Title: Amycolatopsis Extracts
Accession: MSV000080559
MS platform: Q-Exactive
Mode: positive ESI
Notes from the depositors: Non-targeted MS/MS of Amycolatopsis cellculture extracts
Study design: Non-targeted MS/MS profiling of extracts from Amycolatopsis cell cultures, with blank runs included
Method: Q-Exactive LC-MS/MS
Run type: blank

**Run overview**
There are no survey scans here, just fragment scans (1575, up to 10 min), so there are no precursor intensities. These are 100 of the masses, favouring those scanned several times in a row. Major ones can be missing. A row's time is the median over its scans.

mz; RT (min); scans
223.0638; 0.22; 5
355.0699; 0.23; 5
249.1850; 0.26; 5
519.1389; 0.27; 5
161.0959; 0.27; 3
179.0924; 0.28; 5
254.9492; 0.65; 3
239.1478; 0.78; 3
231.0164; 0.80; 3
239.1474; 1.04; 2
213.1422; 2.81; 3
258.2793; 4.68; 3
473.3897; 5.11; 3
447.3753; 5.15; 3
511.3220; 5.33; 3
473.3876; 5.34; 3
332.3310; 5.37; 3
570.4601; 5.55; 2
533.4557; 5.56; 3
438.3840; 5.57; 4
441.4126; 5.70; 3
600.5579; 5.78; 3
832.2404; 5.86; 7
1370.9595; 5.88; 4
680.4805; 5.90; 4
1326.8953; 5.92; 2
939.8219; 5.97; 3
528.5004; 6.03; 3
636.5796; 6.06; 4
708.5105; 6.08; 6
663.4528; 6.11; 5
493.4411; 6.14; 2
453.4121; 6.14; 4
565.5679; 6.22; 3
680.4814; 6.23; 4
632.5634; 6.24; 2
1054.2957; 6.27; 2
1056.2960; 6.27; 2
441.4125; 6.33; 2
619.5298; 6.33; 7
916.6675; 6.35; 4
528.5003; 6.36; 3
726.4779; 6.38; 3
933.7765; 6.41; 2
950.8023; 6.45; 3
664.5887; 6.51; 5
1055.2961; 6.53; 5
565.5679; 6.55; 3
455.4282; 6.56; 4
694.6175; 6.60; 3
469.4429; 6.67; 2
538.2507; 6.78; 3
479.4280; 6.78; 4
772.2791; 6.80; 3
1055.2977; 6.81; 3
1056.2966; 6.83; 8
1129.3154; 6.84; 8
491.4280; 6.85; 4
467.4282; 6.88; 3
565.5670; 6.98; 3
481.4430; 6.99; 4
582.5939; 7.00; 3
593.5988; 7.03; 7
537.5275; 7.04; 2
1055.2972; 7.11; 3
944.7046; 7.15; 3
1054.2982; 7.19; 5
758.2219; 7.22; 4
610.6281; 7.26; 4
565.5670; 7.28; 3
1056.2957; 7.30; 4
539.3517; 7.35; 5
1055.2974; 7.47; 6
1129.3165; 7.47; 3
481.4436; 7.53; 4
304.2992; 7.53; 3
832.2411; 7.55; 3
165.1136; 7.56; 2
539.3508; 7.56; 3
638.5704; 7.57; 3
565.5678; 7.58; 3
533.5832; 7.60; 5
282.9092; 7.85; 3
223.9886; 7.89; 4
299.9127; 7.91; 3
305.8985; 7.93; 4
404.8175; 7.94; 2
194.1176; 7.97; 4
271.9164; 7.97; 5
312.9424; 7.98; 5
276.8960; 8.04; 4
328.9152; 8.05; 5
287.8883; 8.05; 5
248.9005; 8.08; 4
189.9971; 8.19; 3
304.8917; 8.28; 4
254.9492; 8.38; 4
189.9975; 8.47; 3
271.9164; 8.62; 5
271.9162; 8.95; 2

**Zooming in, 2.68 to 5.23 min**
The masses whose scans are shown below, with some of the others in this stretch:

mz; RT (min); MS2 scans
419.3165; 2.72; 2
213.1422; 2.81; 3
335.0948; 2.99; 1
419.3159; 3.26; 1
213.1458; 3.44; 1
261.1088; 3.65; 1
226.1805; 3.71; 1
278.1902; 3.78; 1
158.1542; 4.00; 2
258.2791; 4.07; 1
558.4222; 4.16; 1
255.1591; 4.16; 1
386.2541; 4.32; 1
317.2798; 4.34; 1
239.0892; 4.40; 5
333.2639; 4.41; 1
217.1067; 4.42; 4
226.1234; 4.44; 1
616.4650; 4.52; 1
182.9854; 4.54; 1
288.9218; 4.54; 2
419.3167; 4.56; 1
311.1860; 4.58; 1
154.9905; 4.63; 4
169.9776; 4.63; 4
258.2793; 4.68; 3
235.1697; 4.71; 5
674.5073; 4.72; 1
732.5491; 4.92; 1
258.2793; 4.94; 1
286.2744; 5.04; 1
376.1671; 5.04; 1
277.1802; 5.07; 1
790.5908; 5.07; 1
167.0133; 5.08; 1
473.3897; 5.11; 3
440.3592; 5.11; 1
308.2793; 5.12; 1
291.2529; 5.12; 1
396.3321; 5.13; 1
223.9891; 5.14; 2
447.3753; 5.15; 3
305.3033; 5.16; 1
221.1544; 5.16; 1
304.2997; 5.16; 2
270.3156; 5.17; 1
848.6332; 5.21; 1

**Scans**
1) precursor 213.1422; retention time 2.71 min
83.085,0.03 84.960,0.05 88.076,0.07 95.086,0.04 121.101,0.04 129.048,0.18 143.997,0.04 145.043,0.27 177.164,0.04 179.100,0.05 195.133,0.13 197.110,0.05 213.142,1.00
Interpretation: Mass differences fit HCl to 177.164. Low-mass fragments fit 121.101 C9H13+, 95.086 C7H11+, 83.085 C6H11+.

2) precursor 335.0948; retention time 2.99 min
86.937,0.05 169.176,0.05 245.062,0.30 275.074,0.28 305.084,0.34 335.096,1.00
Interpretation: Ion C11H20NaO10+, likely [M+Na]+ of C11H20O10; structure open. Estimated probability 0.79.
Assigned peaks:
245.062 C8H14NaO7+ (loss of C3H6O3)
275.074 C9H16NaO8+ (loss of C2H4O2)
305.084 C10H18NaO9+ (loss of CH2O)
335.096 precursor

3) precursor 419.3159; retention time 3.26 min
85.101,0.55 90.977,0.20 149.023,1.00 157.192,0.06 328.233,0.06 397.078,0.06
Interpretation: Likely Diisononyl phthalate, CC(C)CCCCCCOC(=O)c1ccccc1C(=O)OCCCCCCC(C)C or a close isomer (C26H42O4, [M+H]+). Estimated probability 0.85.
Candidates for C26H42O4 [M+H]+, with the chance of each:
Diisononyl phthalate, CC(C)CCCCCCOC(=O)c1ccccc1C(=O)OCCCCCCC(C)C, p=0.46
Bis(3,5,5-trimethylhexyl) phthalate, CC(CCOC(=O)c1ccccc1C(=O)OCCC(C)CC(C)(C)C)CC(C)(C)C, p=0.04
not listed, p=0.50
Assigned peaks:
85.101 C6H13+
149.023 C8H5O3+

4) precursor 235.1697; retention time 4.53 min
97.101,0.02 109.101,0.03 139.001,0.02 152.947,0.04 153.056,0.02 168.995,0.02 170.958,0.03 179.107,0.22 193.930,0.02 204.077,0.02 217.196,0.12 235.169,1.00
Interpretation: Best ion formula, uncertain: C15H23O2+. Estimated probability 0.86.
Assigned peaks:
97.101 C7H13+
109.101 C8H13+
179.107 C11H15O2+ (loss of C4H8)
235.169 precursor

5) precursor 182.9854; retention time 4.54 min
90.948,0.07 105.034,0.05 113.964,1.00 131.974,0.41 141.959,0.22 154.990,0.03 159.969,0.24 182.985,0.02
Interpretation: Likely inorganic or metal-containing ion. Estimated probability 0.80.

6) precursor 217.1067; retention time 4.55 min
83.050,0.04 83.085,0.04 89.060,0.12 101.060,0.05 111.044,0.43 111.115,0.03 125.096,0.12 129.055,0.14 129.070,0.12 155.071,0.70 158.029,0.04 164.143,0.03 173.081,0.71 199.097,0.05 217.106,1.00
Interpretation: Tentatively Lactone G (AA-DEG), O=C1CCCCC(=O)OCCOCCO1 (C10H16O5, [M+H]+). Estimated probability 0.64.
Candidates, with the chance of each:
Lactone G (AA-DEG), O=C1CCCCC(=O)OCCOCCO1 as [M+H]+, p=0.64
bis(2-hydroxyethyl) hexanedioate, O=C(CCCCC(=O)OCCO)OCCO as [M+H-H2O]+, p=0.07
6-[2-(2-hydroxyethoxy)ethoxy]-6-oxohexanoic acid, O=C(O)CCCCC(=O)OCCOCCO as [M+H-H2O]+, p=0.06
not listed, p=0.23
Assigned peaks:
83.050 C5H7O+
83.085 C6H11+
89.060 C4H9O2+
101.060 C5H9O2+
111.044 C6H7O2+
125.096 C8H13O+ (loss of C2H4O4)
129.055 C6H9O3+ (loss of C4H8O2)
155.071 C8H11O3+ (loss of C2H6O2)
173.081 C8H13O4+ (loss of C2H4O)
199.097 C10H15O4+ (loss of H2O)
217.106 precursor

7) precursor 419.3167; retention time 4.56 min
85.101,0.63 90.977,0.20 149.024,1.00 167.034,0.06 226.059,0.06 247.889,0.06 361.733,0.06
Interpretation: Likely Diisononyl phthalate, CC(C)CCCCCCOC(=O)c1ccccc1C(=O)OCCCCCCC(C)C or a close isomer (C26H42O4, [M+H]+). Estimated probability 0.85.
Candidates for C26H42O4 [M+H]+, with the chance of each:
Diisononyl phthalate, CC(C)CCCCCCOC(=O)c1ccccc1C(=O)OCCCCCCC(C)C, p=0.32
Bis(3,5,5-trimethylhexyl) phthalate, CC(CCOC(=O)c1ccccc1C(=O)OCCC(C)CC(C)(C)C)CC(C)(C)C, p=0.04
not listed, p=0.64
Assigned peaks:
85.101 C6H13+
149.024 C8H5O3+
167.034 C8H7O4+

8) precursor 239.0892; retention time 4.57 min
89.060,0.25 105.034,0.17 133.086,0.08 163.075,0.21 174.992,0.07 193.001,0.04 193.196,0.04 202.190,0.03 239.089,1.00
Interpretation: Tentatively Lactone G (AA-DEG), O=C1CCCCC(=O)OCCOCCO1 (C10H16O5, [M+Na]+). This ion alone may not settle the call. Estimated probability 0.63.
Assigned peaks:
89.060 C4H9O2+
105.034 C7H5O+
133.086 C6H13O3+
163.075 C10H11O2+
239.089 precursor

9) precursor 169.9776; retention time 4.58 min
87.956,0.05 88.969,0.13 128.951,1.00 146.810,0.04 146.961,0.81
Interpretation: Likely inorganic or metal-containing ion. Estimated probability 0.80.

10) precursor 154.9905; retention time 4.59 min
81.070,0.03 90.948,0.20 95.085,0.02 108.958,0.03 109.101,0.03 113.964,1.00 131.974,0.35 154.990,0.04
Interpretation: Likely inorganic or metal-containing ion. Estimated probability 0.80.

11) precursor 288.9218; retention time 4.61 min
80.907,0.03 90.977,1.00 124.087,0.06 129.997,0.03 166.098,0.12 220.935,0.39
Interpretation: Likely inorganic or metal-containing ion. Estimated probability 0.80.

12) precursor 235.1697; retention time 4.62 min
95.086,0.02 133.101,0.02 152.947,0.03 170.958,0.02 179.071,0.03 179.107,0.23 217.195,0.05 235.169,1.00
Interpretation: Ion C15H23O2+, likely [M+H]+ of C15H22O2; structure open. Estimated probability 0.78.
Candidates for C15H22O2 [M+H]+, with the chance of each:
C=CC=CC(=CC=C)C(C)C(=O)OC(C)(C)C, p=0.13
not listed, p=0.87
Assigned peaks:
95.086 C7H11+
133.101 C10H13+
179.107 C11H15O2+ (loss of C4H8)
235.169 precursor

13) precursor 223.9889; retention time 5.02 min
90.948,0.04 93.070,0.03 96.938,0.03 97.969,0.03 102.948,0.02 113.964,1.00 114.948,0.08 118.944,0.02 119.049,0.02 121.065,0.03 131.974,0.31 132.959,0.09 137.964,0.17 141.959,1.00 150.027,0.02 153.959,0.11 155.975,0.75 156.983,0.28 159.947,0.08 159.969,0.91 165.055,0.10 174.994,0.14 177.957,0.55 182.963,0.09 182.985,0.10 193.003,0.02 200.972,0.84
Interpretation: Likely inorganic or metal-containing ion. Estimated probability 0.80.

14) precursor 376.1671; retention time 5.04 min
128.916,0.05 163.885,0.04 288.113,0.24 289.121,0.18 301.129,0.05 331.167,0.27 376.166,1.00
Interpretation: Ion C22H22N3O3+, likely [M+H]+ of C22H21N3O3; structure open. A better scan would help confirm this. Estimated probability 0.73.
Assigned peaks:
288.113 C18H14N3O+ (loss of C4H8O2)
376.166 precursor

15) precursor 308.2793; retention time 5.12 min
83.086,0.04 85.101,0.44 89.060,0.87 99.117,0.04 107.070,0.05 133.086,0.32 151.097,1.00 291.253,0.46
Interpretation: Tentatively 2-[2-(2-decoxyethoxy)ethoxy]ethanol, CCCCCCCCCCOCCOCCOCCO or a related isomer (C16H34O4, [M+NH4]+). Estimated probability 0.56.
Assigned peaks:
85.101 C6H13+
99.117 C7H15+
107.070 C4H11O3+
151.097 C6H15O4+
291.253 C16H35O4+ (loss of NH3)

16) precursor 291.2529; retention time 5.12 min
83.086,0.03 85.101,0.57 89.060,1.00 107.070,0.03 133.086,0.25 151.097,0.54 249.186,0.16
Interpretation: Comes out with scan 15, and the two masses fit one molecule, C16H34O4, as [M+NH4]+ there and [M+H]+ here. So this ion is probably C16H35O4+.
Assigned peaks:
85.101 C6H13+
151.097 C6H15O4+

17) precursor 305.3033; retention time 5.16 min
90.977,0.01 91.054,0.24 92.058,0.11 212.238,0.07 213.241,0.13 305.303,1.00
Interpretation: The ion is C21H38N+. Estimated probability 0.98. Likely class: Benzene and substituted derivatives. The selected precursor is its M+1 isotope peak.

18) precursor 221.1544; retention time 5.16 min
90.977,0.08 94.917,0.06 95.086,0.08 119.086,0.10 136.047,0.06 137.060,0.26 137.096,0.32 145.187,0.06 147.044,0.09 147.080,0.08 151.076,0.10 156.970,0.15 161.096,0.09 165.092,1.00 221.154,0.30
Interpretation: Tentatively 2,6-Di-tert-butyl-1,4-benzoquinone, CC(C)(C)C1=CC(=O)C=C(C(C)(C)C)C1=O (C14H20O2, [M+H]+). Estimated probability 0.62.
Candidates for C14H20O2 [M+H]+, with the chance of each:
2,6-Di-tert-butyl-1,4-benzoquinone, CC(C)(C)C1=CC(=O)C=C(C(C)(C)C)C1=O, p=0.62
CC(C)(C)C1=CC(=O)C(C(C)(C)C)=CC1=O, p=0.07
2,2,5,7,8-Pentamethyl-6-chromanol, Cc1c(C)c2c(c(C)c1O)CCC(C)(C)O2, p=0.06
2,6-di(butan-2-yl)cyclohexa-2,5-diene-1,4-dione, CCC(C)C1=CC(=O)C=C(C(C)CC)C1=O, p=0.04
not listed, p=0.21
Assigned peaks:
95.086 C7H11+
119.086 C9H11+
137.060 C8H9O2+ (loss of C6H12)
137.096 C9H13O+ (loss of C5H8O)
147.080 C10H11O+ (loss of C4H10O)
151.076 C9H11O2+ (loss of C5H10)
161.096 C11H13O+ (loss of C3H8O)
165.092 C10H13O2+ (loss of C4H8)
221.154 precursor

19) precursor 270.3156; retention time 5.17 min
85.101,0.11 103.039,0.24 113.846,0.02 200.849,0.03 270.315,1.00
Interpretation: The ion is C18H40N+.

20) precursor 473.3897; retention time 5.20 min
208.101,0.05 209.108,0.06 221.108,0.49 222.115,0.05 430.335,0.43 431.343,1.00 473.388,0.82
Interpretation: Mass differences fit C3H6 to 431.343. Candidate ion formulas, none certain: C33H49N2+, score 0.78. If C33H49N2+: fragment formulas: 431.343 C30H43N2+, 221.108 C15H13N2+, 209.108 C14H13N2+.

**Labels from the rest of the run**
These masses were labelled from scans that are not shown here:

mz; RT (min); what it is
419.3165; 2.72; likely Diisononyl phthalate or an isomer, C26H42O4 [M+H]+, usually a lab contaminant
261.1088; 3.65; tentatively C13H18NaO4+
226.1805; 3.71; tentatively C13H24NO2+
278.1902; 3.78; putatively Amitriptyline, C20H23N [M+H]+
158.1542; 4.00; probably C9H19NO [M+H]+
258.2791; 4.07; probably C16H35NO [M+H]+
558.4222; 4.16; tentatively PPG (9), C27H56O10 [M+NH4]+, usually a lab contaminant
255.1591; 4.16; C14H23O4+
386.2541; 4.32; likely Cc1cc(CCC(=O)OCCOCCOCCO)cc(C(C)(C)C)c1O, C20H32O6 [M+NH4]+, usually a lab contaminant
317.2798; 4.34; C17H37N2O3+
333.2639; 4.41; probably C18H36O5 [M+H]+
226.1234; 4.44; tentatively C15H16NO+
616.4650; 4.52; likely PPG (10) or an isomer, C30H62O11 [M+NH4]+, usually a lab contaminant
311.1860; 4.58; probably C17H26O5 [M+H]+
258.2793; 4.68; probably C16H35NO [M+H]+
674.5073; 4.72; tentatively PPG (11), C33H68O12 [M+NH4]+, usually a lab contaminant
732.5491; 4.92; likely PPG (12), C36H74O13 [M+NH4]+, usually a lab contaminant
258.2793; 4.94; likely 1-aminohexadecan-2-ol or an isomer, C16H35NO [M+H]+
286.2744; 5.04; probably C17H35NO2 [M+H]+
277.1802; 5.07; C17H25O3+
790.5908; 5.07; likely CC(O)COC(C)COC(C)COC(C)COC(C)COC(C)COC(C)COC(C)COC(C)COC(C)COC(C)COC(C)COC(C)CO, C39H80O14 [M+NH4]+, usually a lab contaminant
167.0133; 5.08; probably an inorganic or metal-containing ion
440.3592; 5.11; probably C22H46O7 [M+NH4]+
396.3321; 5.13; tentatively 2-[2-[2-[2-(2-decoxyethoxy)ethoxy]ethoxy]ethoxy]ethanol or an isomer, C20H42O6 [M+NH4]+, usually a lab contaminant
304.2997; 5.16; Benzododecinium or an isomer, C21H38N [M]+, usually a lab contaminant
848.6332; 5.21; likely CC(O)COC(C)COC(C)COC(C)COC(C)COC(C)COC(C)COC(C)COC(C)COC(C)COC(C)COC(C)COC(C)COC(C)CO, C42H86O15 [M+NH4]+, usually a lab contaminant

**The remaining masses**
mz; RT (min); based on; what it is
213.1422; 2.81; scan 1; unknown
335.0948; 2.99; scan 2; probably C11H20O10 [M+Na]+
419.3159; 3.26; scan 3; likely Diisononyl phthalate or an isomer, C26H42O4 [M+H]+, usually a lab contaminant
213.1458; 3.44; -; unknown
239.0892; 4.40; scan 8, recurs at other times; tentatively Lactone G (AA-DEG), C10H16O5 [M+Na]+, usually a lab contaminant (perhaps background, or a peak's tail)
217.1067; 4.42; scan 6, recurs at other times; tentatively Lactone G (AA-DEG), C10H16O5 [M+H]+, usually a lab contaminant (perhaps background, or a peak's tail)
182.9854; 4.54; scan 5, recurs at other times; probably an inorganic or metal-containing ion (perhaps background, or a peak's tail)
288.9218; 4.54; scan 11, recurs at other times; probably an inorganic or metal-containing ion (perhaps background, or a peak's tail)
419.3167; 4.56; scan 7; likely Diisononyl phthalate or an isomer, C26H42O4 [M+H]+, usually a lab contaminant
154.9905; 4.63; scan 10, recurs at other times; probably an inorganic or metal-containing ion (perhaps background, or a peak's tail)
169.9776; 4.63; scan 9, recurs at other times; probably an inorganic or metal-containing ion (perhaps background, or a peak's tail)
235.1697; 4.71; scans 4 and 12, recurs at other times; probably C15H22O2 [M+H]+ (perhaps background, or a peak's tail)
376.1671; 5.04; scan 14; probably C22H21N3O3 [M+H]+
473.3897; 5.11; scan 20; unknown
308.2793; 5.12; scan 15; tentatively 2-[2-(2-decoxyethoxy)ethoxy]ethanol or an isomer, C16H34O4 [M+NH4]+, usually a lab contaminant
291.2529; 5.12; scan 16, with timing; probably [M+H]+ of the molecule that gives 308.2793 (tentatively 2-[2-(2-decoxyethoxy)ethoxy]ethanol or an isomer), usually a lab contaminant
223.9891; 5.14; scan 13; probably an inorganic or metal-containing ion
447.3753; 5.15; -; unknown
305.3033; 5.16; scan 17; perhaps an isotope peak of C21H38N+
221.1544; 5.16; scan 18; tentatively 2,6-Di-tert-butyl-1,4-benzoquinone, C14H20O2 [M+H]+, usually a lab contaminant
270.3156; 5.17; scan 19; probably C18H40N+

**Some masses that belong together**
- At 5.12 min, 2 masses probably come from one molecule, tentatively 2-[2-(2-decoxyethoxy)ethoxy]ethanol or an isomer (C16H34O4), usually a lab contaminant: 308.2793 [M+NH4]+ and 291.2529 [M+H]+.